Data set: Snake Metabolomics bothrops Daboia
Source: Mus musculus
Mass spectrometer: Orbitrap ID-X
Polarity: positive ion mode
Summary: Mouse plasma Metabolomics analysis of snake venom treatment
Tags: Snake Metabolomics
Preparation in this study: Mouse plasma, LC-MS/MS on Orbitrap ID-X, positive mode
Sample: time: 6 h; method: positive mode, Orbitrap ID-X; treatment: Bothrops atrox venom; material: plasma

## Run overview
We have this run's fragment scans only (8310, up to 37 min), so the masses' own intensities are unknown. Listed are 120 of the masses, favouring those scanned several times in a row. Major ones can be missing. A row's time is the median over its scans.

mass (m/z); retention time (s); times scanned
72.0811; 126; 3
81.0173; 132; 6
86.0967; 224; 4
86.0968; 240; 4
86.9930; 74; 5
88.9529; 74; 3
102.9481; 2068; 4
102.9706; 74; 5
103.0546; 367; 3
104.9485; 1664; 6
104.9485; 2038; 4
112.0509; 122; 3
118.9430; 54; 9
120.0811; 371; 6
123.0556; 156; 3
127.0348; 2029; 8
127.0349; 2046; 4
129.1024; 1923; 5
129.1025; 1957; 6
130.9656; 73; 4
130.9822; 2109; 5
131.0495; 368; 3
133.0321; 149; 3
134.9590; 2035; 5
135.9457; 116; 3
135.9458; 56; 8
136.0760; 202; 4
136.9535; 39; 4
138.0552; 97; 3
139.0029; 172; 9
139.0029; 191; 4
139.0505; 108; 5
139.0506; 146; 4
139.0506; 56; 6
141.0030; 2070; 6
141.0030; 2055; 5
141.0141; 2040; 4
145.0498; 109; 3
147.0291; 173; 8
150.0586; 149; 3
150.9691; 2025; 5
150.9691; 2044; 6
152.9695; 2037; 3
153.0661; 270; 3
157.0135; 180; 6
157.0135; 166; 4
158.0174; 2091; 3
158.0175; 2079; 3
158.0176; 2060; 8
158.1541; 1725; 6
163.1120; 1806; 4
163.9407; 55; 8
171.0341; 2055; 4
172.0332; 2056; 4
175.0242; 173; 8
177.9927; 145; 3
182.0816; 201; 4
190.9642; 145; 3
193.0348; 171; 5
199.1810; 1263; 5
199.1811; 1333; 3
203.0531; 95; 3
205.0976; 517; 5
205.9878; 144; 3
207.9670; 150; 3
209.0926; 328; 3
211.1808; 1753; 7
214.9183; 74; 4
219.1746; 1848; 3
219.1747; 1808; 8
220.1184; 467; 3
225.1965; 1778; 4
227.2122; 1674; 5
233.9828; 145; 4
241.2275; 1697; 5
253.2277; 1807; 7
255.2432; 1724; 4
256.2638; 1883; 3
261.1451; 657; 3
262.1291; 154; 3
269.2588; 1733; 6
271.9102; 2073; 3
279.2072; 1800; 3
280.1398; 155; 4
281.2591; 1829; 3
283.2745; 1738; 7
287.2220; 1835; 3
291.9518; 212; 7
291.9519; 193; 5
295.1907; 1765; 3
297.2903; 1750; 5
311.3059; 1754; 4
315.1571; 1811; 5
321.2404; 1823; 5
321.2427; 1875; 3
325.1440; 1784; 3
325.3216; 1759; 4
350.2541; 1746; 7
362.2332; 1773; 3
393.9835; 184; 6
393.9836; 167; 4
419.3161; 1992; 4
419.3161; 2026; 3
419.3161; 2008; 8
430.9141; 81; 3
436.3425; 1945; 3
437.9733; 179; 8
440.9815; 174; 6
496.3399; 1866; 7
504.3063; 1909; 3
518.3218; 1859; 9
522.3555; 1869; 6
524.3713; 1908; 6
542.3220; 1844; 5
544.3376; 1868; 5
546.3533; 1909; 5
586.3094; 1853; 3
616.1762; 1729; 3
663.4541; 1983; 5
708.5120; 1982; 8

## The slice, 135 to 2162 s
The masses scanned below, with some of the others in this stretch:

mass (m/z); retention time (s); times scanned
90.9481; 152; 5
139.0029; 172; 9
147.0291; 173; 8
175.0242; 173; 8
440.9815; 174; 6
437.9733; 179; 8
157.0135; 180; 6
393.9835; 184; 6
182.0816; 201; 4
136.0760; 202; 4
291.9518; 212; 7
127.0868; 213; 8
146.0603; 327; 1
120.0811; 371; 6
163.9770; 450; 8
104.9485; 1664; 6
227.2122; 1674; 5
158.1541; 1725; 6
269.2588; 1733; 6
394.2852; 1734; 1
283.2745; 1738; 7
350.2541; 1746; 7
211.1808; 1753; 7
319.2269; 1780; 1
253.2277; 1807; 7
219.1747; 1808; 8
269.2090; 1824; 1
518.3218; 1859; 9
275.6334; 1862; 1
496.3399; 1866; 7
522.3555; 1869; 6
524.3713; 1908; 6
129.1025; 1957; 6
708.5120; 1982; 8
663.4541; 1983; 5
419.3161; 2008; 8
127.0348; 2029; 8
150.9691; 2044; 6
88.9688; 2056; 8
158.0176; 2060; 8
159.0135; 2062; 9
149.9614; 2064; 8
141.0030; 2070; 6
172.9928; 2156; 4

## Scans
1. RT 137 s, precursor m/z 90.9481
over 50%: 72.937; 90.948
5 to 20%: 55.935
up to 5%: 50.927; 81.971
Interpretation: Probably not a sample metabolite as such: iron adduct ion, FeH3O2+. This scan alone may not settle the call. Confidence 0.92.

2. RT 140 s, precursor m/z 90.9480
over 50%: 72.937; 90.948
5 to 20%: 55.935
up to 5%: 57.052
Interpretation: Probably not a sample metabolite as such: iron adduct ion, FeH3O2+. This scan alone may not settle the call. Confidence 0.92.

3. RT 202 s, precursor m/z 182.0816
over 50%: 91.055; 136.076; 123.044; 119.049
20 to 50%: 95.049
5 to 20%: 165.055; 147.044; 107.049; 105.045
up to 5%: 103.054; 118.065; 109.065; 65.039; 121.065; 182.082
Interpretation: Putatively Tyrosine (C9H11NO3, [M+H]+): NC(Cc1ccc(O)cc1)C(=O)O.
Annotated peaks: 182.082 precursor | 165.055 C9H9O3+ | 147.044 C9H7O2+ | 136.076 C8H10NO+ tyrosine immonium | 123.044 C7H7O2+ | 121.065 C8H9O+ | 119.049 C8H7O+ | 118.065 C8H8N+ | 109.065 C7H9O+ | 107.049 C7H7O+ hydroxybenzyl | 103.054 C8H7+ | 95.049 C6H7O+ | 91.055 C7H7+ benzyl/tropylium | 65.039 C5H5+

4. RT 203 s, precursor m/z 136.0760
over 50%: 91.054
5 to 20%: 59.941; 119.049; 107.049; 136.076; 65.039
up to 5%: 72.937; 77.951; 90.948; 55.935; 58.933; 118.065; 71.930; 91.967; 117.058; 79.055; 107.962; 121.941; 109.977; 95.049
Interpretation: The ion is C8H10NO+. Possibly formed in the source. Confidence 1.00.
Annotated peaks: 136.076 precursor | 119.049 C8H7O+ | 107.049 C7H7O+ | 91.054 C7H7+ | 65.039 C5H5+

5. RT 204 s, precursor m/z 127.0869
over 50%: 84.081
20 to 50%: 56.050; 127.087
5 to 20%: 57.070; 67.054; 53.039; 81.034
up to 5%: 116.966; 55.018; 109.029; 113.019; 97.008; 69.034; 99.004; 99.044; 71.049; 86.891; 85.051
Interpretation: Likely formula C6H10N2O ([M+H]+, ion C6H11N2O+). Confidence 0.91.
Annotated peaks: 127.087 precursor | 84.081 C5H10N+ | 81.034 C5H5O+ | 67.054 C5H7+ | 57.070 C4H9+ | 56.050 C3H6N+ | 55.018 C3H3O+ | 53.039 C4H5+
Possible structures for C6H10N2O [M+H]+ (probability): 0.14 C=CC1NC(=O)NC1C (in silico) | 0.10 4-ethyl-5,6-dihydro-1H-pyrimidin-2-one, CCC1=NC(=O)NCC1 | 0.06 5-ethyl-3,4-dihydro-1H-pyrimidin-2-one, CCC1=CNC(=O)NC1 | 0.04 5-ethyl-4-methyl-1,3-oxazol-2-amine, CCc1oc(N)nc1C | 0.04 4-ethyl-5-methyl-1,3-oxazol-2-amine, CCc1nc(N)oc1C | 0.62 something else

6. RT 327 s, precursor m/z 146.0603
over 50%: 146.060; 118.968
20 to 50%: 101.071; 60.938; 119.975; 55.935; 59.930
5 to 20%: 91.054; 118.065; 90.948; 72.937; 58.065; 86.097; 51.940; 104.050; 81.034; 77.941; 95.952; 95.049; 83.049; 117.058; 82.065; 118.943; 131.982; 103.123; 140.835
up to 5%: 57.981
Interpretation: The ion is C9H8NO+. Much of the strong signal is not assigned to this ion.

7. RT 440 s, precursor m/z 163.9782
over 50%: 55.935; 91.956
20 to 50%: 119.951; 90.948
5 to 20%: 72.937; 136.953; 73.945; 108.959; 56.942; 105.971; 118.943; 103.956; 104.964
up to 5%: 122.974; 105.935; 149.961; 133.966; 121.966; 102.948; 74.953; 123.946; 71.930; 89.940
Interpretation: Reads as inorganic or metal-containing ion. Confidence 0.80.

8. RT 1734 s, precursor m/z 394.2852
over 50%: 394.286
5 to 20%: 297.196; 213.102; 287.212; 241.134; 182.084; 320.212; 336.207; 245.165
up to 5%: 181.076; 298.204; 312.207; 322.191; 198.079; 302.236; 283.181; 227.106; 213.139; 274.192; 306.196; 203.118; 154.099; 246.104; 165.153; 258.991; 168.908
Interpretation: Ion formula probably C25H36N3O+. Confidence 0.56.
Annotated peaks: 394.286 precursor | 336.207 C21H26N3O+ | 322.191 C20H24N3O+ | 320.212 C21H26N3+ | 312.207 C19H26N3O+ | 306.196 C20H24N3+ | 302.236 C19H30N2O+• | 298.204 C19H26N2O+• | 297.196 C19H25N2O+ | 287.212 C18H27N2O+ | 283.181 C18H23N2O+ | 274.192 C16H24N3O+ | 245.165 C15H21N2O+ | 241.134 C15H17N2O+ | 227.106 C13H13N3O+• | 213.139 C14H17N2+ | 213.102 C13H13N2O+ | 203.118 C12H15N2O+ | 198.079 C12H10N2O+• | 182.084 C12H10N2+• | 181.076 C12H9N2+

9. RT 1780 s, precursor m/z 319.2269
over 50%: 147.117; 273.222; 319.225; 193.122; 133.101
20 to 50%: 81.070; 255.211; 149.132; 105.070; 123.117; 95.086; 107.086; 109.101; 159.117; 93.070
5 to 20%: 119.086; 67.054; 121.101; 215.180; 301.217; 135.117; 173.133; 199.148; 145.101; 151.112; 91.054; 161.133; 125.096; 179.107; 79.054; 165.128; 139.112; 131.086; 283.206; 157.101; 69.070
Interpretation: Level 2: C20H32O4 | [M+H-H2O]+ | C=C1CCC2C(C)(C(=O)O)CCCC2(C)C1CCC(=CCO)CO.
Annotated peaks: 319.225 precursor | 301.217 C20H29O2+ | 283.206 C20H27O+ | 273.222 C19H29O+ | 255.211 C19H27+ | 215.180 C16H23+ | 199.148 C15H19+ | 193.122 C12H17O2+ | 173.133 C13H17+ | 165.128 C11H17O+ | 161.133 C12H17+ | 159.117 C12H15+ | 157.101 C12H13+ | 151.112 C10H15O+ | 149.132 C11H17+ | 147.117 C11H15+ | 145.101 C11H13+ | 135.117 C10H15+ | 133.101 C10H13+ | 131.086 C10H11+ | 123.117 C9H15+ | 121.101 C9H13+ | 119.086 C9H11+ | 109.101 C8H13+ | 107.086 C8H11+ | 105.070 C8H9+ | 95.086 C7H11+ | 93.070 C7H9+ | 91.054 C7H7+ | 81.070 C6H9+ | 79.054 C6H7+

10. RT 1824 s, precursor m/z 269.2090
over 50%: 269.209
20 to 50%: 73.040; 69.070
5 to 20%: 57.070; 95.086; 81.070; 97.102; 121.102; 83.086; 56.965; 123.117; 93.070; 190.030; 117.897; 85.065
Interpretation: No formula scored well. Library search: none.

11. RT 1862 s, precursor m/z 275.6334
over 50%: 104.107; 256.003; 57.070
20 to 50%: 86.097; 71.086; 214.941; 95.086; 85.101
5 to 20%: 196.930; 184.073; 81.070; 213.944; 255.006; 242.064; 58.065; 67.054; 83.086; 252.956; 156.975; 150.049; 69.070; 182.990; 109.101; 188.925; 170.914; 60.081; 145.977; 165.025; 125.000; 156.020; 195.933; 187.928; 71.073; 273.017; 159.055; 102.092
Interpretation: No formula scored well. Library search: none.

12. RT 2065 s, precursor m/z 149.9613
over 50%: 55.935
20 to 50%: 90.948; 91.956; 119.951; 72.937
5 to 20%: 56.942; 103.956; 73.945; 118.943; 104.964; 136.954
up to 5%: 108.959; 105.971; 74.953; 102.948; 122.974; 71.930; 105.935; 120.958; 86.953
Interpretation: Reads as inorganic or metal-containing ion. Confidence 0.80.

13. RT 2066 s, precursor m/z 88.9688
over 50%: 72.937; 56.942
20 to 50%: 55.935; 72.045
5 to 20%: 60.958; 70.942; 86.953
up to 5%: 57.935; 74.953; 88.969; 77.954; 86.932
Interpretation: Reads as inorganic or metal-containing ion. Confidence 0.80.

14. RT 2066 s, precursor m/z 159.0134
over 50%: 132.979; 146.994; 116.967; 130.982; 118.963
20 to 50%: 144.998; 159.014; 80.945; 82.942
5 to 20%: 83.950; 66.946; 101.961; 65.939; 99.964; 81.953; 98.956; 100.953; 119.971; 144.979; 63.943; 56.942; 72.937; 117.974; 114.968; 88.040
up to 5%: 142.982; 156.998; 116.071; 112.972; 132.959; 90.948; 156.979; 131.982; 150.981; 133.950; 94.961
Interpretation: Reads as inorganic or metal-containing ion. Confidence 0.80.

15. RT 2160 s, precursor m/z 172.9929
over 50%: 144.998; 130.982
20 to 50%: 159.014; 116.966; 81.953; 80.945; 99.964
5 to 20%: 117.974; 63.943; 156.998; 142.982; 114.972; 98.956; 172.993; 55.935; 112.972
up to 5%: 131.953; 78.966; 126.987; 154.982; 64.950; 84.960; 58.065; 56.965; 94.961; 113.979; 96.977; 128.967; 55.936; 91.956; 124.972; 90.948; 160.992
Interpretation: Reads as inorganic or metal-containing ion. Confidence 0.80.

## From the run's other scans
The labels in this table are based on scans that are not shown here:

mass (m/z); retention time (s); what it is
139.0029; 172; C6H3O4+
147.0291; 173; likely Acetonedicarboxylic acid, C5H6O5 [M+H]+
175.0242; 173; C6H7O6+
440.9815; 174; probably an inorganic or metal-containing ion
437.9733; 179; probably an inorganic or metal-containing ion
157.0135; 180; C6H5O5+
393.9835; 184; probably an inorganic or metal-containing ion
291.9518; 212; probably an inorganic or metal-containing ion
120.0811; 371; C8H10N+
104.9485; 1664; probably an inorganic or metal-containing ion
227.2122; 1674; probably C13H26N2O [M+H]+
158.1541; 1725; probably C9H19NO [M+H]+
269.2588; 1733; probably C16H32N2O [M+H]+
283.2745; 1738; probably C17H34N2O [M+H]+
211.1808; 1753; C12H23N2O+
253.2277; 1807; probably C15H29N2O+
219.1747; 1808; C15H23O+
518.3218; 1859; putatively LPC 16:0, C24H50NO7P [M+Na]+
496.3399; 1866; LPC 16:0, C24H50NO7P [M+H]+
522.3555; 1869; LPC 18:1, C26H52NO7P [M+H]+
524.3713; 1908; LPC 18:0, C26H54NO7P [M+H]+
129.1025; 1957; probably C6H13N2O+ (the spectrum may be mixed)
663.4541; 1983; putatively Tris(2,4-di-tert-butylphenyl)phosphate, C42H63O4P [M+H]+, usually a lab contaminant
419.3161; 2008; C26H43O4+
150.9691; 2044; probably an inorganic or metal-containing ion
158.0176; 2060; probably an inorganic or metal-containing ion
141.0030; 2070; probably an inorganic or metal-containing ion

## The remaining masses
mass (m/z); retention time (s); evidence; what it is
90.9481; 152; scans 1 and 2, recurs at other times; probably an iron adduct ion (perhaps background, or a peak's tail)
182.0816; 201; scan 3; putatively Tyrosine, C9H11NO3 [M+H]+
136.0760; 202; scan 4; C8H10NO+
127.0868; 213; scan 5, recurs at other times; probably C6H10N2O [M+H]+ (perhaps background, or a peak's tail)
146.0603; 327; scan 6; probably C9H8NO+ (the spectrum may be mixed)
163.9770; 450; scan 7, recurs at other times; probably an inorganic or metal-containing ion (perhaps background, or a peak's tail)
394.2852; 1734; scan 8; tentatively C25H36N3O+
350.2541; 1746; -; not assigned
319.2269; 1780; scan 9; putatively C=C1CCC2C(C)(C(=O)O)CCCC2(C)C1CCC(=CCO)CO, C20H32O4 [M+H-H2O]+
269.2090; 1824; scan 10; not assigned
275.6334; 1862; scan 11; not assigned
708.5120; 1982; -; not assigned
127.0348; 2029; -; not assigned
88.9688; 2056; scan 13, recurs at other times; probably an inorganic or metal-containing ion (perhaps background, or a peak's tail)
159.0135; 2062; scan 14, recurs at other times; probably an inorganic or metal-containing ion (perhaps background, or a peak's tail)
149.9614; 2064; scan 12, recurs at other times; probably an inorganic or metal-containing ion (perhaps background, or a peak's tail)
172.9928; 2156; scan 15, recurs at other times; probably an inorganic or metal-containing ion (perhaps background, or a peak's tail)